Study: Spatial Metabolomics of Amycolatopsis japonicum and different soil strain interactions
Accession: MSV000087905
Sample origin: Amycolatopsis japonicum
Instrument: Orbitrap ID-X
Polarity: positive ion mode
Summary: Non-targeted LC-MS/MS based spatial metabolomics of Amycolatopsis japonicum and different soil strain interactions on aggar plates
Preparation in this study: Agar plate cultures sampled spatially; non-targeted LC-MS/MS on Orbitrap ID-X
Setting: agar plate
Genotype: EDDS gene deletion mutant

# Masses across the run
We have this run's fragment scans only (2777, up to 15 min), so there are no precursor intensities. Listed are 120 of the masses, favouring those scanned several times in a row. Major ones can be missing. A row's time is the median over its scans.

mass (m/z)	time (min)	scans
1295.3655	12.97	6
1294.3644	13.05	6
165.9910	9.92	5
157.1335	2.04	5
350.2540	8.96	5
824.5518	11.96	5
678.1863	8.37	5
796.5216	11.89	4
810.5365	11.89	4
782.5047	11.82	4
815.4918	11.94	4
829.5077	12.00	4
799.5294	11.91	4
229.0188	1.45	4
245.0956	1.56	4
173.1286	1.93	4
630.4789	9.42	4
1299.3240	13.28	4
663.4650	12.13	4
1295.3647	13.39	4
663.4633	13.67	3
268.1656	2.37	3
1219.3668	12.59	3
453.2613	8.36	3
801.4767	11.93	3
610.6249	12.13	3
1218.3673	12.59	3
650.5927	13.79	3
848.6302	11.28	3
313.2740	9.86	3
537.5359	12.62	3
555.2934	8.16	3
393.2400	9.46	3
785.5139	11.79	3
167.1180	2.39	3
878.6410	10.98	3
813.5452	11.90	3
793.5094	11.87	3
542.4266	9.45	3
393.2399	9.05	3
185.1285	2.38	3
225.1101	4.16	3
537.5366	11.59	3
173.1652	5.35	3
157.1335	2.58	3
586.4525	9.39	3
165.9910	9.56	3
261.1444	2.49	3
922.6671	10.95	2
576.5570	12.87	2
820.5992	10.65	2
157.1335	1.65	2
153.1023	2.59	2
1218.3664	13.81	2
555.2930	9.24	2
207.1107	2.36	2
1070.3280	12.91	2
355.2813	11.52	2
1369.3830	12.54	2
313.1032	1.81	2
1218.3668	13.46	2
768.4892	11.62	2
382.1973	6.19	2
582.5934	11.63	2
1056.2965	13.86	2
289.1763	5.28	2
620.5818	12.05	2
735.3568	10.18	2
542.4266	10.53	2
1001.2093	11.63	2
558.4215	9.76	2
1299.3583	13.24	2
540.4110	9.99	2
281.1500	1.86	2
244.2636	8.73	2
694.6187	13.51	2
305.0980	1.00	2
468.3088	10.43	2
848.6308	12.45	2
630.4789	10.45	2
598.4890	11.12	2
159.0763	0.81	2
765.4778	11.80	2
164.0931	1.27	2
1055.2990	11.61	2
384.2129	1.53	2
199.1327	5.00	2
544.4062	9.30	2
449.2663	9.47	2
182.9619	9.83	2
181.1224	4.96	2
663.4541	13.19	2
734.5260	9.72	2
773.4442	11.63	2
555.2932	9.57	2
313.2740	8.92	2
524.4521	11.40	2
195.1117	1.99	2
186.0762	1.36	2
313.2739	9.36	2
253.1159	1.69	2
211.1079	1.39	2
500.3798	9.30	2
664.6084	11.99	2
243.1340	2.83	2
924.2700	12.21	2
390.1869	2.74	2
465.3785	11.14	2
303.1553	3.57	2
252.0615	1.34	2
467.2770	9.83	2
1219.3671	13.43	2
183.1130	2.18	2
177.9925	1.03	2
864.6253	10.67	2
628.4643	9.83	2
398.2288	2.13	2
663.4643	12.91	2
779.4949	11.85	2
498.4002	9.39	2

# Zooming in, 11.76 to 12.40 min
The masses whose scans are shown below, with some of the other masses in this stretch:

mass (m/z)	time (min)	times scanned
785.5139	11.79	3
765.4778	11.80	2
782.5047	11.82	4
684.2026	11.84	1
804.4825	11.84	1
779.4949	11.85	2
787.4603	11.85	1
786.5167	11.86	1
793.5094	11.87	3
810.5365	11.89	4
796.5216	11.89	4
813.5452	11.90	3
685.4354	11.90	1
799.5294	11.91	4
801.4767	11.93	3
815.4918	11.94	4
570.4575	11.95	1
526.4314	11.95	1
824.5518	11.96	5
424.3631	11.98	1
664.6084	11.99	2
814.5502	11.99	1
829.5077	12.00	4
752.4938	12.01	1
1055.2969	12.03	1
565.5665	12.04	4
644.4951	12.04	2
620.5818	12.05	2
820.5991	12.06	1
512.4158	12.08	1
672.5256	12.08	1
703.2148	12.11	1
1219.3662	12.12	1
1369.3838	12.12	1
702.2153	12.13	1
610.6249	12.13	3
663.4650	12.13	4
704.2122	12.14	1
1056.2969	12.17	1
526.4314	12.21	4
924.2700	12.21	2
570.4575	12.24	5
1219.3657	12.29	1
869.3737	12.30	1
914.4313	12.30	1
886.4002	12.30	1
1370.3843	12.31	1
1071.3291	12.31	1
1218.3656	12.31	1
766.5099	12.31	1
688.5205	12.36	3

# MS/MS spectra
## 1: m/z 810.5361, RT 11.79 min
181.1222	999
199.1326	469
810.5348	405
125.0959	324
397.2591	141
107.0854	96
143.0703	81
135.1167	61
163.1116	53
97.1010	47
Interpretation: Tentatively CCC1CC2CCC(O2)C(C)C(=O)OC(C(C)C)CC2CCC(O2)C(C)C(=O)OC(CC)CC2CCC(O2)C(C)C(=O)OC(C)CC2CCC(O2)C(C)C(=O)O1 or a related isomer (C44H72O12, [M+NH4]+).
Peak formulas, by exact mass: 97.1010 C7H13+; 107.0854 C8H11+; 125.0959 C8H13O+; 135.1167 C10H15+; 143.0703 C7H11O3+; 163.1116 C11H15O+; 181.1222 C11H17O2+; 199.1326 C11H19O3+; 397.2591 C22H37O6+; 810.5348 precursor

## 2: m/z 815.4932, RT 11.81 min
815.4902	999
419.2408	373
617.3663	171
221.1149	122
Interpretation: Elutes with scan 1, and together they fit one molecule, C44H72O12, as [M+NH4]+ there and [M+Na]+ here. That would make the ion C44H72NaO12+.
Peak formulas, by exact mass: 221.1149 C11H18NaO3+; 815.4902 precursor

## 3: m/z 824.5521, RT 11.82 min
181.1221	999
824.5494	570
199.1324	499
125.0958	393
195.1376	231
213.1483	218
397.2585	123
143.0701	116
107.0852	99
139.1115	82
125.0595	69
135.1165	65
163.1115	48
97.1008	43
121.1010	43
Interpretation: Tentatively CCC1CC2CCC(O2)C(C)C(=O)OC(C)CC2CCC(O2)C(C)C(=O)OC(C(C)C)CC2CCC(O2)C(C)C(=O)OC(C(C)C)CC2CCC(O2)C(C)C(=O)O1 or a related isomer (C45H74O12, [M+NH4]+). Class: Carboxylic acids and derivatives.
Possible structures for C45H74O12 [M+NH4]+ (probability): CCC1CC2CCC(O2)C(C)C(=O)OC(C)CC2CCC(O2)C(C)C(=O)OC(C(C)C)CC2CCC(O2)C(C)C(=O)OC(C(C)C)CC2CCC(O2)C(C)C(=O)O1: 0.21; CCC1CC2CCC(O2)C(C)C(=O)OC(C(C)C)CC2CCC(O2)C(C)C(=O)OC(C(C)C)CC2CCC(O2)C(C)C(=O)OC(C)CC2CCC(O2)C(C)C(=O)O1: 0.16; CCC1CC2CCC(O2)C(C)C(=O)OC(CC)CC2CCC(O2)C(C)C(=O)OC(C(C)C)CC2CCC(O2)C(C)C(=O)OC(CC)CC2CCC(O2)C(C)C(=O)O1 (in silico): 0.06; other: 0.57
Peak formulas, by exact mass: 97.1008 C7H13+; 107.0852 C8H11+; 121.1010 C9H13+; 125.0595 C7H9O2+; 125.0958 C8H13O+; 135.1165 C10H15+; 139.1115 C9H15O+; 143.0701 C7H11O3+; 163.1115 C11H15O+; 181.1221 C11H17O2+; 195.1376 C12H19O2+; 199.1324 C11H19O3+; 213.1483 C12H21O3+; 397.2585 C22H37O6+; 824.5494 precursor

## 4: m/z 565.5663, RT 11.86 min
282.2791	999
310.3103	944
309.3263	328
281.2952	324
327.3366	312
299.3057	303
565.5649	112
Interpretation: Tentatively N-[2-(hexadecanoylamino)ethyl]octadecanamide, CCCCCCCCCCCCCCCCCC(=O)NCCNC(=O)CCCCCCCCCCCCCCC or a related isomer (C36H72N2O2, [M+H]+). Class: Fatty Acyls.
Peak formulas, by exact mass: 281.2952 C18H37N2+; 282.2791 C18H36NO+; 299.3057 C18H39N2O+; 309.3263 C20H41N2+; 310.3103 C20H40NO+; 327.3366 C20H43N2O+; 565.5649 precursor

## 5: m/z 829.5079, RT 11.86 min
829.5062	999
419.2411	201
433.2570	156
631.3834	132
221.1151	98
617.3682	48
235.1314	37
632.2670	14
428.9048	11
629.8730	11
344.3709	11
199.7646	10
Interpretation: Appears at about the same time as scan 3, and together they fit one molecule, C45H74O12, as [M+NH4]+ there and [M+Na]+ here. Tentatively CCC1CC2CCC(O2)C(C)C(=O)OC(C)CC2CCC(O2)C(C)C(=O)OC(C(C)C)CC2CCC(O2)C(C)C(=O)OC(C(C)C)CC2CCC(O2)C(C)C(=O)O1 or a related isomer (C45H74O12, [M+Na]+). Class: Carboxylic acids and derivatives.
Possible structures for C45H74O12 [M+Na]+ (probability): CCC1CC2CCC(O2)C(C)C(=O)OC(C)CC2CCC(O2)C(C)C(=O)OC(C(C)C)CC2CCC(O2)C(C)C(=O)OC(C(C)C)CC2CCC(O2)C(C)C(=O)O1: 0.21; CCC1CC2CCC(O2)C(C)C(=O)OC(C(C)C)CC2CCC(O2)C(C)C(=O)OC(C(C)C)CC2CCC(O2)C(C)C(=O)OC(C)CC2CCC(O2)C(C)C(=O)O1: 0.12; CCC1CC2CCC(O2)C(C)C(=O)OC(CC)CC2CCC(O2)C(C)C(=O)OC(C(C)C)CC2CCC(O2)C(C)C(=O)OC(CC)CC2CCC(O2)C(C)C(=O)O1 (in silico): 0.06; other: 0.61
Peak formulas, by exact mass: 221.1151 C11H18NaO3+; 617.3682 C35H53O9+; 631.3834 C36H55O9+ loss of C9H19NaO3; 829.5062 precursor

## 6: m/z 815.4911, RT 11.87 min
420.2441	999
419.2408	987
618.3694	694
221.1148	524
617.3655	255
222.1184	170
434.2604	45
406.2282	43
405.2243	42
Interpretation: Appears at about the same time as scan 1, and the two masses fit one molecule, C44H72O12, as [M+NH4]+ there and [M+Na]+ here. The ion is then C44H72NaO12+.
Peak formulas, by exact mass: 221.1148 C11H18NaO3+; 405.2243 C21H34NaO6+; 420.2441 C31H32O+•

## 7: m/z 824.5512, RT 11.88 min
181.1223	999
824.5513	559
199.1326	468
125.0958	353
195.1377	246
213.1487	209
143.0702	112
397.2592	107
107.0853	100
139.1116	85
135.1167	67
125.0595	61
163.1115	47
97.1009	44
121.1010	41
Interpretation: Tentatively CCC1CC2CCC(O2)C(C)C(=O)OC(C)CC2CCC(O2)C(C)C(=O)OC(C(C)C)CC2CCC(O2)C(C)C(=O)OC(C(C)C)CC2CCC(O2)C(C)C(=O)O1 or a related isomer (C45H74O12, [M+NH4]+). Class: Carboxylic acids and derivatives.
Possible structures for C45H74O12 [M+NH4]+ (probability): CCC1CC2CCC(O2)C(C)C(=O)OC(C)CC2CCC(O2)C(C)C(=O)OC(C(C)C)CC2CCC(O2)C(C)C(=O)OC(C(C)C)CC2CCC(O2)C(C)C(=O)O1: 0.21; CCC1CC2CCC(O2)C(C)C(=O)OC(C(C)C)CC2CCC(O2)C(C)C(=O)OC(C(C)C)CC2CCC(O2)C(C)C(=O)OC(C)CC2CCC(O2)C(C)C(=O)O1: 0.16; CCC1CC2CCC(O2)C(C)C(=O)OC(CC)CC2CCC(O2)C(C)C(=O)OC(C(C)C)CC2CCC(O2)C(C)C(=O)OC(CC)CC2CCC(O2)C(C)C(=O)O1 (in silico): 0.06; other: 0.57
Peak formulas, by exact mass: 97.1009 C7H13+; 107.0853 C8H11+; 121.1010 C9H13+; 125.0595 C7H9O2+; 125.0958 C8H13O+; 135.1167 C10H15+; 139.1116 C9H15O+; 143.0702 C7H11O3+; 163.1115 C11H15O+; 181.1223 C11H17O2+; 195.1377 C12H19O2+; 199.1326 C11H19O3+; 213.1487 C12H21O3+; 397.2592 C22H37O6+; 824.5513 precursor

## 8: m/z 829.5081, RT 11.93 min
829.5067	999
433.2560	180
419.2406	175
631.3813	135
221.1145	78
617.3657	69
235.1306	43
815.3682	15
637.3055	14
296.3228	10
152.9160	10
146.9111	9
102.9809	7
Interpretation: Elutes with scan 3, and the two masses fit one molecule, C45H74O12, as [M+NH4]+ there and [M+Na]+ here. Tentatively CCC1CC2CCC(O2)C(C)C(=O)OC(C)CC2CCC(O2)C(C)C(=O)OC(C(C)C)CC2CCC(O2)C(C)C(=O)OC(C(C)C)CC2CCC(O2)C(C)C(=O)O1 or a related isomer (C45H74O12, [M+Na]+). Class: Carboxylic acids and derivatives.
Possible structures for C45H74O12 [M+Na]+ (probability): CCC1CC2CCC(O2)C(C)C(=O)OC(C)CC2CCC(O2)C(C)C(=O)OC(C(C)C)CC2CCC(O2)C(C)C(=O)OC(C(C)C)CC2CCC(O2)C(C)C(=O)O1: 0.21; CCC1CC2CCC(O2)C(C)C(=O)OC(C(C)C)CC2CCC(O2)C(C)C(=O)OC(C(C)C)CC2CCC(O2)C(C)C(=O)OC(C)CC2CCC(O2)C(C)C(=O)O1: 0.12; CCC1CC2CCC(O2)C(C)C(=O)OC(CC)CC2CCC(O2)C(C)C(=O)OC(C(C)C)CC2CCC(O2)C(C)C(=O)OC(CC)CC2CCC(O2)C(C)C(=O)O1 (in silico): 0.06; other: 0.61
Peak formulas, by exact mass: 221.1145 C11H18NaO3+; 235.1306 C12H20NaO3+; 433.2560 C23H38NaO6+; 829.5067 precursor

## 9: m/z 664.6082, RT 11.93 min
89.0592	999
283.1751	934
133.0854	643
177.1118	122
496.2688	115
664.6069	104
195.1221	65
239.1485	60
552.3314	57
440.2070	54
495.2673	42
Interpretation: Best ion formula, uncertain: C38H82NO7+.
Possible structures for C38H78O7 [M+NH4]+ (probability): CCCCCCCCCCCCCOCCOCCOCCOCCOCCOCCOCCCCCCCCCCCCC: 0.13; CCCCCCCCCCCCCCCCCCCCCCCCCCOCCOCCOCCOCCOCCOCCO (in silico): 0.06; other: 0.81
Peak formulas, by exact mass: 195.1221 C8H19O5+; 239.1485 C10H23O6+; 283.1751 C12H27O7+; 664.6069 precursor

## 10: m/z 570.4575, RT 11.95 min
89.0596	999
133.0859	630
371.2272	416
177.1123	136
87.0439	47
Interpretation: C29H64NO9+; most likely C29H60O9 as [M+NH4]+. No structure assigned. Class: Organooxygen compounds.
Possible structures for C29H60O9 [M+NH4]+ (probability): CCCCCCCCCCCC(C)OCCOCCOCCOCCOCCOCCOCCOCCO: 0.26; CCCCCCCCCCCCCOCCOCCOCCOCCOCCOCCOCCOCCO: 0.14; CCCCCCCCCCC(CC)OCCOCCOCCOCCOCCOCCOCCOCCO (in silico): 0.04; CCCCCCC(CCCCCC)OCCOCCOCCOCCOCCOCCOCCOCCO (in silico): 0.03; other: 0.53
Peak formulas, by exact mass: 87.0439 C4H7O2+; 89.0596 C4H9O2+; 133.0859 C6H13O3+; 177.1123 C8H17O4+; 371.2272 C16H35O9+ loss of C13H29N

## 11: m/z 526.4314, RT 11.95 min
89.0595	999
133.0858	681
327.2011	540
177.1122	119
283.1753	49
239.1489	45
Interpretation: C27H60NO8+; most likely C27H56O8 as [M+NH4]+. No structure assigned. Class: Organooxygen compounds.
Possible structures for C27H56O8 [M+NH4]+ (probability): CCCCCCCCCCCCCOCCOCCOCCOCCOCCOCCOCCO: 0.19; CCCCCCCCCCCC(C)OCCOCCOCCOCCOCCOCCOCCO (in silico): 0.10; other: 0.71
Peak formulas, by exact mass: 239.1489 C10H23O6+; 283.1753 C12H27O7+; 327.2011 C14H31O8+ loss of C13H29N

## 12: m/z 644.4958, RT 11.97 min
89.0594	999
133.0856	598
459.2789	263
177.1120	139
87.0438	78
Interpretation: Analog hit: Polidocanol | CCCCCCCCCCCCOCCOCCOCCOCCOCCOCCOCCOCCOCCO | [M+NH4]+ | delta +44.0262 | +C2H4O. Likely C32H66O11, observed as [M+NH4]+. The formula is firmer than the structure.
Peak formulas, by exact mass: 87.0438 C4H7O2+; 89.0594 C4H9O2+; 133.0856 C6H13O3+; 177.1120 C8H17O4+; 459.2789 C20H43O11+ loss of C12H27N

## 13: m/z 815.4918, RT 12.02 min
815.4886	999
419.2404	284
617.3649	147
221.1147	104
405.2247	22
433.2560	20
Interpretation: This mass peaks at the same time as that of scan 1, and the two masses fit one molecule, C44H72O12, as [M+NH4]+ there and [M+Na]+ here. The ion is then C44H72NaO12+.
Peak formulas, by exact mass: 221.1147 C11H18NaO3+; 405.2247 C21H34NaO6+; 419.2404 C22H36NaO6+; 433.2560 C23H38NaO6+; 815.4886 precursor

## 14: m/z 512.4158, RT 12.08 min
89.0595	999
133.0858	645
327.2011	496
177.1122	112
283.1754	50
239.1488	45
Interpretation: C26H58NO8+; most likely C26H54O8 as [M+NH4]+. No structure assigned.
Peak formulas, by exact mass: 89.0595 C4H9O2+; 133.0858 C6H13O3+; 177.1122 C8H17O4+; 239.1488 C10H23O6+; 283.1754 C12H27O7+; 327.2011 C14H31O8+ loss of C12H27N

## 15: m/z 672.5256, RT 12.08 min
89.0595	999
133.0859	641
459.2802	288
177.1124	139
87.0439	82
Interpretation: C34H74NO11+; most likely C34H70O11 as [M+NH4]+. No structure assigned.
Possible structures for C34H70O11 [M+NH4]+ (probability): CCCCCCCCCCCCCCOCCOCCOCCOCCOCCOCCOCCOCCOCCOCCO: 0.28; CCCCCCCCCCCCC(C)OCCOCCOCCOCCOCCOCCOCCOCCOCCOCCO (in silico): 0.05; other: 0.67
Peak formulas, by exact mass: 87.0439 C4H7O2+; 89.0595 C4H9O2+; 133.0859 C6H13O3+; 177.1124 C8H17O4+; 459.2802 C20H43O11+

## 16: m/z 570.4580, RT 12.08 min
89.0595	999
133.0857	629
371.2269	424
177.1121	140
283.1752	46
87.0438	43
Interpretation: C29H64NO9+; most likely C29H60O9 as [M+NH4]+. No structure assigned. Class: Organooxygen compounds.
Possible structures for C29H60O9 [M+NH4]+ (probability): CCCCCCCCCCCC(C)OCCOCCOCCOCCOCCOCCOCCOCCO: 0.26; CCCCCCCCCCCCCOCCOCCOCCOCCOCCOCCOCCOCCO: 0.14; CCCCCCCCCCC(CC)OCCOCCOCCOCCOCCOCCOCCOCCO (in silico): 0.04; CCCCCCC(CCCCCC)OCCOCCOCCOCCOCCOCCOCCOCCO (in silico): 0.03; other: 0.53
Peak formulas, by exact mass: 87.0438 C4H7O2+; 89.0595 C4H9O2+; 133.0857 C6H13O3+; 177.1121 C8H17O4+; 283.1752 C12H27O7+; 371.2269 C16H35O9+ loss of C13H29N

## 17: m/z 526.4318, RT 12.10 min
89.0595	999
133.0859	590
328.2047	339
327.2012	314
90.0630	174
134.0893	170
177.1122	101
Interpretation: C27H60NO8+; most likely C27H56O8 as [M+NH4]+. No structure assigned.
Possible structures for C27H56O8 [M+NH4]+ (probability): CCCCCCCCCCCCCOCCOCCOCCOCCOCCOCCOCCO: 0.18; CCCCCCCCCCCC(C)OCCOCCOCCOCCOCCOCCOCCO (in silico): 0.06; other: 0.76
Peak formulas, by exact mass: 327.2012 C14H31O8+ loss of C13H29N

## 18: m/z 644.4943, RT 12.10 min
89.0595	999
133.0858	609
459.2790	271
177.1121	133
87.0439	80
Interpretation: C32H70NO11+; most likely C32H66O11 as [M+NH4]+. No structure assigned.
Possible structures for C32H66O11 [M+NH4]+ (probability): CCCCCCCCCCCCOCCOCCOCCOCCOCCOCCOCCOCCOCCOCCO: 0.37; CC(C)CC(C)CC(CC(C)C)OCCOCCOCCOCCOCCOCCOCCOCCOCCOCCO: 0.06; CCCCCCCCCCC(C)OCCOCCOCCOCCOCCOCCOCCOCCOCCOCCO (in silico): 0.04; other: 0.53
Peak formulas, by exact mass: 87.0439 C4H7O2+; 89.0595 C4H9O2+; 133.0858 C6H13O3+; 177.1121 C8H17O4+; 459.2790 C20H43O11+ loss of C12H27N

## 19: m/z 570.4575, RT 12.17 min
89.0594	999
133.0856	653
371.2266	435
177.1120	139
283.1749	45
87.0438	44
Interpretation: C29H64NO9+; most likely C29H60O9 as [M+NH4]+. No structure assigned. Class: Organooxygen compounds.
Possible structures for C29H60O9 [M+NH4]+ (probability): CCCCCCCCCCCC(C)OCCOCCOCCOCCOCCOCCOCCOCCO: 0.26; CCCCCCCCCCCCCOCCOCCOCCOCCOCCOCCOCCOCCO: 0.14; CCCCCCCCCCC(CC)OCCOCCOCCOCCOCCOCCOCCOCCO (in silico): 0.04; CCCCCCC(CCCCCC)OCCOCCOCCOCCOCCOCCOCCOCCO (in silico): 0.03; other: 0.53
Peak formulas, by exact mass: 87.0438 C4H7O2+; 89.0594 C4H9O2+; 133.0856 C6H13O3+; 177.1120 C8H17O4+; 283.1749 C12H27O7+; 371.2266 C16H35O9+ loss of C13H29N

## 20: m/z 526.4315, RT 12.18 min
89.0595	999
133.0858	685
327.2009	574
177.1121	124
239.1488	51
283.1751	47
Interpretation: C27H60NO8+; most likely C27H56O8 as [M+NH4]+. No structure assigned. Class: Organooxygen compounds.
Possible structures for C27H56O8 [M+NH4]+ (probability): CCCCCCCCCCCCCOCCOCCOCCOCCOCCOCCOCCO: 0.19; CCCCCCCCCCCC(C)OCCOCCOCCOCCOCCOCCOCCO (in silico): 0.10; other: 0.71
Peak formulas, by exact mass: 239.1488 C10H23O6+; 283.1751 C12H27O7+; 327.2009 C14H31O8+ loss of C13H29N

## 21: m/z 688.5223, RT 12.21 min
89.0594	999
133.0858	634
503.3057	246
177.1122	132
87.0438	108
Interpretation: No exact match. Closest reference: Polidocanol, CCCCCCCCCCCCOCCOCCOCCOCCOCCOCCOCCOCCOCCO ([M+NH4]+ 600.4681), shifted by +88.0524 (+C4H8O2). Likely C34H70O12, observed as [M+NH4]+. Treat the relationship as a lead only.
Peak formulas, by exact mass: 87.0438 C4H7O2+; 89.0594 C4H9O2+; 133.0858 C6H13O3+; 177.1122 C8H17O4+; 503.3057 C22H47O12+ loss of C12H27N

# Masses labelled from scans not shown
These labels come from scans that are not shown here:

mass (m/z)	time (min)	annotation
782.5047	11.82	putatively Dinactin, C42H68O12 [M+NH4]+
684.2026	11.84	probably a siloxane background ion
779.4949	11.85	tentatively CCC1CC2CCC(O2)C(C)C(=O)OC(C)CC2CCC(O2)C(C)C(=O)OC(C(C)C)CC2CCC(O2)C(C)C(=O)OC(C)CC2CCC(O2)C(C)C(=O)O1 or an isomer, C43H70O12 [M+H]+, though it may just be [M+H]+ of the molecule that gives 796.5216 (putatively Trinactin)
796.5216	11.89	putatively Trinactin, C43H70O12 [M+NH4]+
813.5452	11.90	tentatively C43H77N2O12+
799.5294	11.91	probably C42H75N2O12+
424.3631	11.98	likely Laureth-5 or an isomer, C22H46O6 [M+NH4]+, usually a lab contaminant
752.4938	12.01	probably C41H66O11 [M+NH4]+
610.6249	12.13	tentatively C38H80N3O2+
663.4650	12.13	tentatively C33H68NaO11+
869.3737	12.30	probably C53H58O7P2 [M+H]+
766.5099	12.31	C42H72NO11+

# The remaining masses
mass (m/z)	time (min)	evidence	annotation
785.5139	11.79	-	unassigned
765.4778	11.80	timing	probably [M+H]+ of the molecule that gives 782.5047 (putatively Dinactin)
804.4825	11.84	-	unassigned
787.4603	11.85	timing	probably [M+Na]+ of the molecule that gives 782.5047 (putatively Dinactin)
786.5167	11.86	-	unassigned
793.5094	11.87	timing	probably [M+H]+ of the molecule that gives 810.5365 (C44H72O12)
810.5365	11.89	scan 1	tentatively CCC1CC2CCC(O2)C(C)C(=O)OC(C(C)C)CC2CCC(O2)C(C)C(=O)OC(CC)CC2CCC(O2)C(C)C(=O)OC(C)CC2CCC(O2)C(C)C(=O)O1 or an isomer, C44H72O12 [M+NH4]+
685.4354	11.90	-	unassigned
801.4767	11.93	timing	probably [M+Na]+ of the molecule that gives 796.5216 (putatively Trinactin)
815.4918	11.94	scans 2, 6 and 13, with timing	probably [M+Na]+ of the molecule that gives 810.5365 (C44H72O12)
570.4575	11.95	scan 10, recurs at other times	probably C29H60O9 [M+NH4]+ (perhaps background, or a peak's tail)
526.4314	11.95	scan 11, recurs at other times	probably C27H56O8 [M+NH4]+ (perhaps background, or a peak's tail)
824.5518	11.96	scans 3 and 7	tentatively CCC1CC2CCC(O2)C(C)C(=O)OC(C)CC2CCC(O2)C(C)C(=O)OC(C(C)C)CC2CCC(O2)C(C)C(=O)OC(C(C)C)CC2CCC(O2)C(C)C(=O)O1 or an isomer, C45H74O12 [M+NH4]+
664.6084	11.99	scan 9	tentatively C38H82NO7+
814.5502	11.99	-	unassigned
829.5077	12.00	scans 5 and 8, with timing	probably [M+Na]+ of the molecule that gives 824.5518 (C45H74O12)
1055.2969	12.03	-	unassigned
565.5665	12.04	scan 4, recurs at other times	tentatively N-[2-(hexadecanoylamino)ethyl]octadecanamide or an isomer, C36H72N2O2 [M+H]+, usually a lab contaminant (perhaps background, or a peak's tail)
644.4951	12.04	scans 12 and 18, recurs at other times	probably C32H66O11 [M+NH4]+ (perhaps background, or a peak's tail)
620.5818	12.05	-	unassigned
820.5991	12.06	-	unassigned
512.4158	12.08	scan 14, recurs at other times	probably C26H54O8 [M+NH4]+ (perhaps background, or a peak's tail)
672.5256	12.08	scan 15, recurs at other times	probably C34H70O11 [M+NH4]+ (perhaps background, or a peak's tail)
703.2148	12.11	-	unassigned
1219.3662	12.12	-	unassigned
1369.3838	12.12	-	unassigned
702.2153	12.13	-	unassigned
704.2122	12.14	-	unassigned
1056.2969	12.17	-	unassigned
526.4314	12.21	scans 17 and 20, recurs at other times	probably C27H56O8 [M+NH4]+ (perhaps background, or a peak's tail)
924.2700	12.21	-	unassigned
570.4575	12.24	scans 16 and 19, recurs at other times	probably C29H60O9 [M+NH4]+ (perhaps background, or a peak's tail)
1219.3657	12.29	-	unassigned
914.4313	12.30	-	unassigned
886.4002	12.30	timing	probably [M+NH4]+ of the molecule that gives 869.3737 (C53H58O7P2)
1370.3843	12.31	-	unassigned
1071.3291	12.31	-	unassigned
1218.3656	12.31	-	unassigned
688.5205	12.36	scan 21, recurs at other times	probably C34H70O12 [M+NH4]+ (perhaps background, or a peak's tail)

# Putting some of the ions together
- At 11.82 min, 3 masses probably come from one molecule, putatively Dinactin (C42H68O12): 782.5047 [M+NH4]+, 765.4778 [M+H]+ and 787.4603 [M+Na]+.
- At 11.89 min, 3 masses probably come from one molecule, tentatively CCC1CC2CCC(O2)C(C)C(=O)OC(C(C)C)CC2CCC(O2)C(C)C(=O)OC(CC)CC2CCC(O2)C(C)C(=O)OC(C)CC2CCC(O2)C(C)C(=O)O1 or an isomer (C44H72O12): 810.5365 [M+NH4]+, 793.5094 [M+H]+ and 815.4918 [M+Na]+.
- At 11.89 min, 2 masses probably come from one molecule, putatively Trinactin (C43H70O12): 796.5216 [M+NH4]+ and 801.4767 [M+Na]+.
- At 11.96 min, 2 masses probably come from one molecule, tentatively CCC1CC2CCC(O2)C(C)C(=O)OC(C)CC2CCC(O2)C(C)C(=O)OC(C(C)C)CC2CCC(O2)C(C)C(=O)OC(C(C)C)CC2CCC(O2)C(C)C(=O)O1 or an isomer (C45H74O12): 824.5518 [M+NH4]+ and 829.5077 [M+Na]+.
- At 12.30 min, 2 masses probably come from one molecule, C53H58O7P2: 869.3737 [M+H]+ and 886.4002 [M+NH4]+.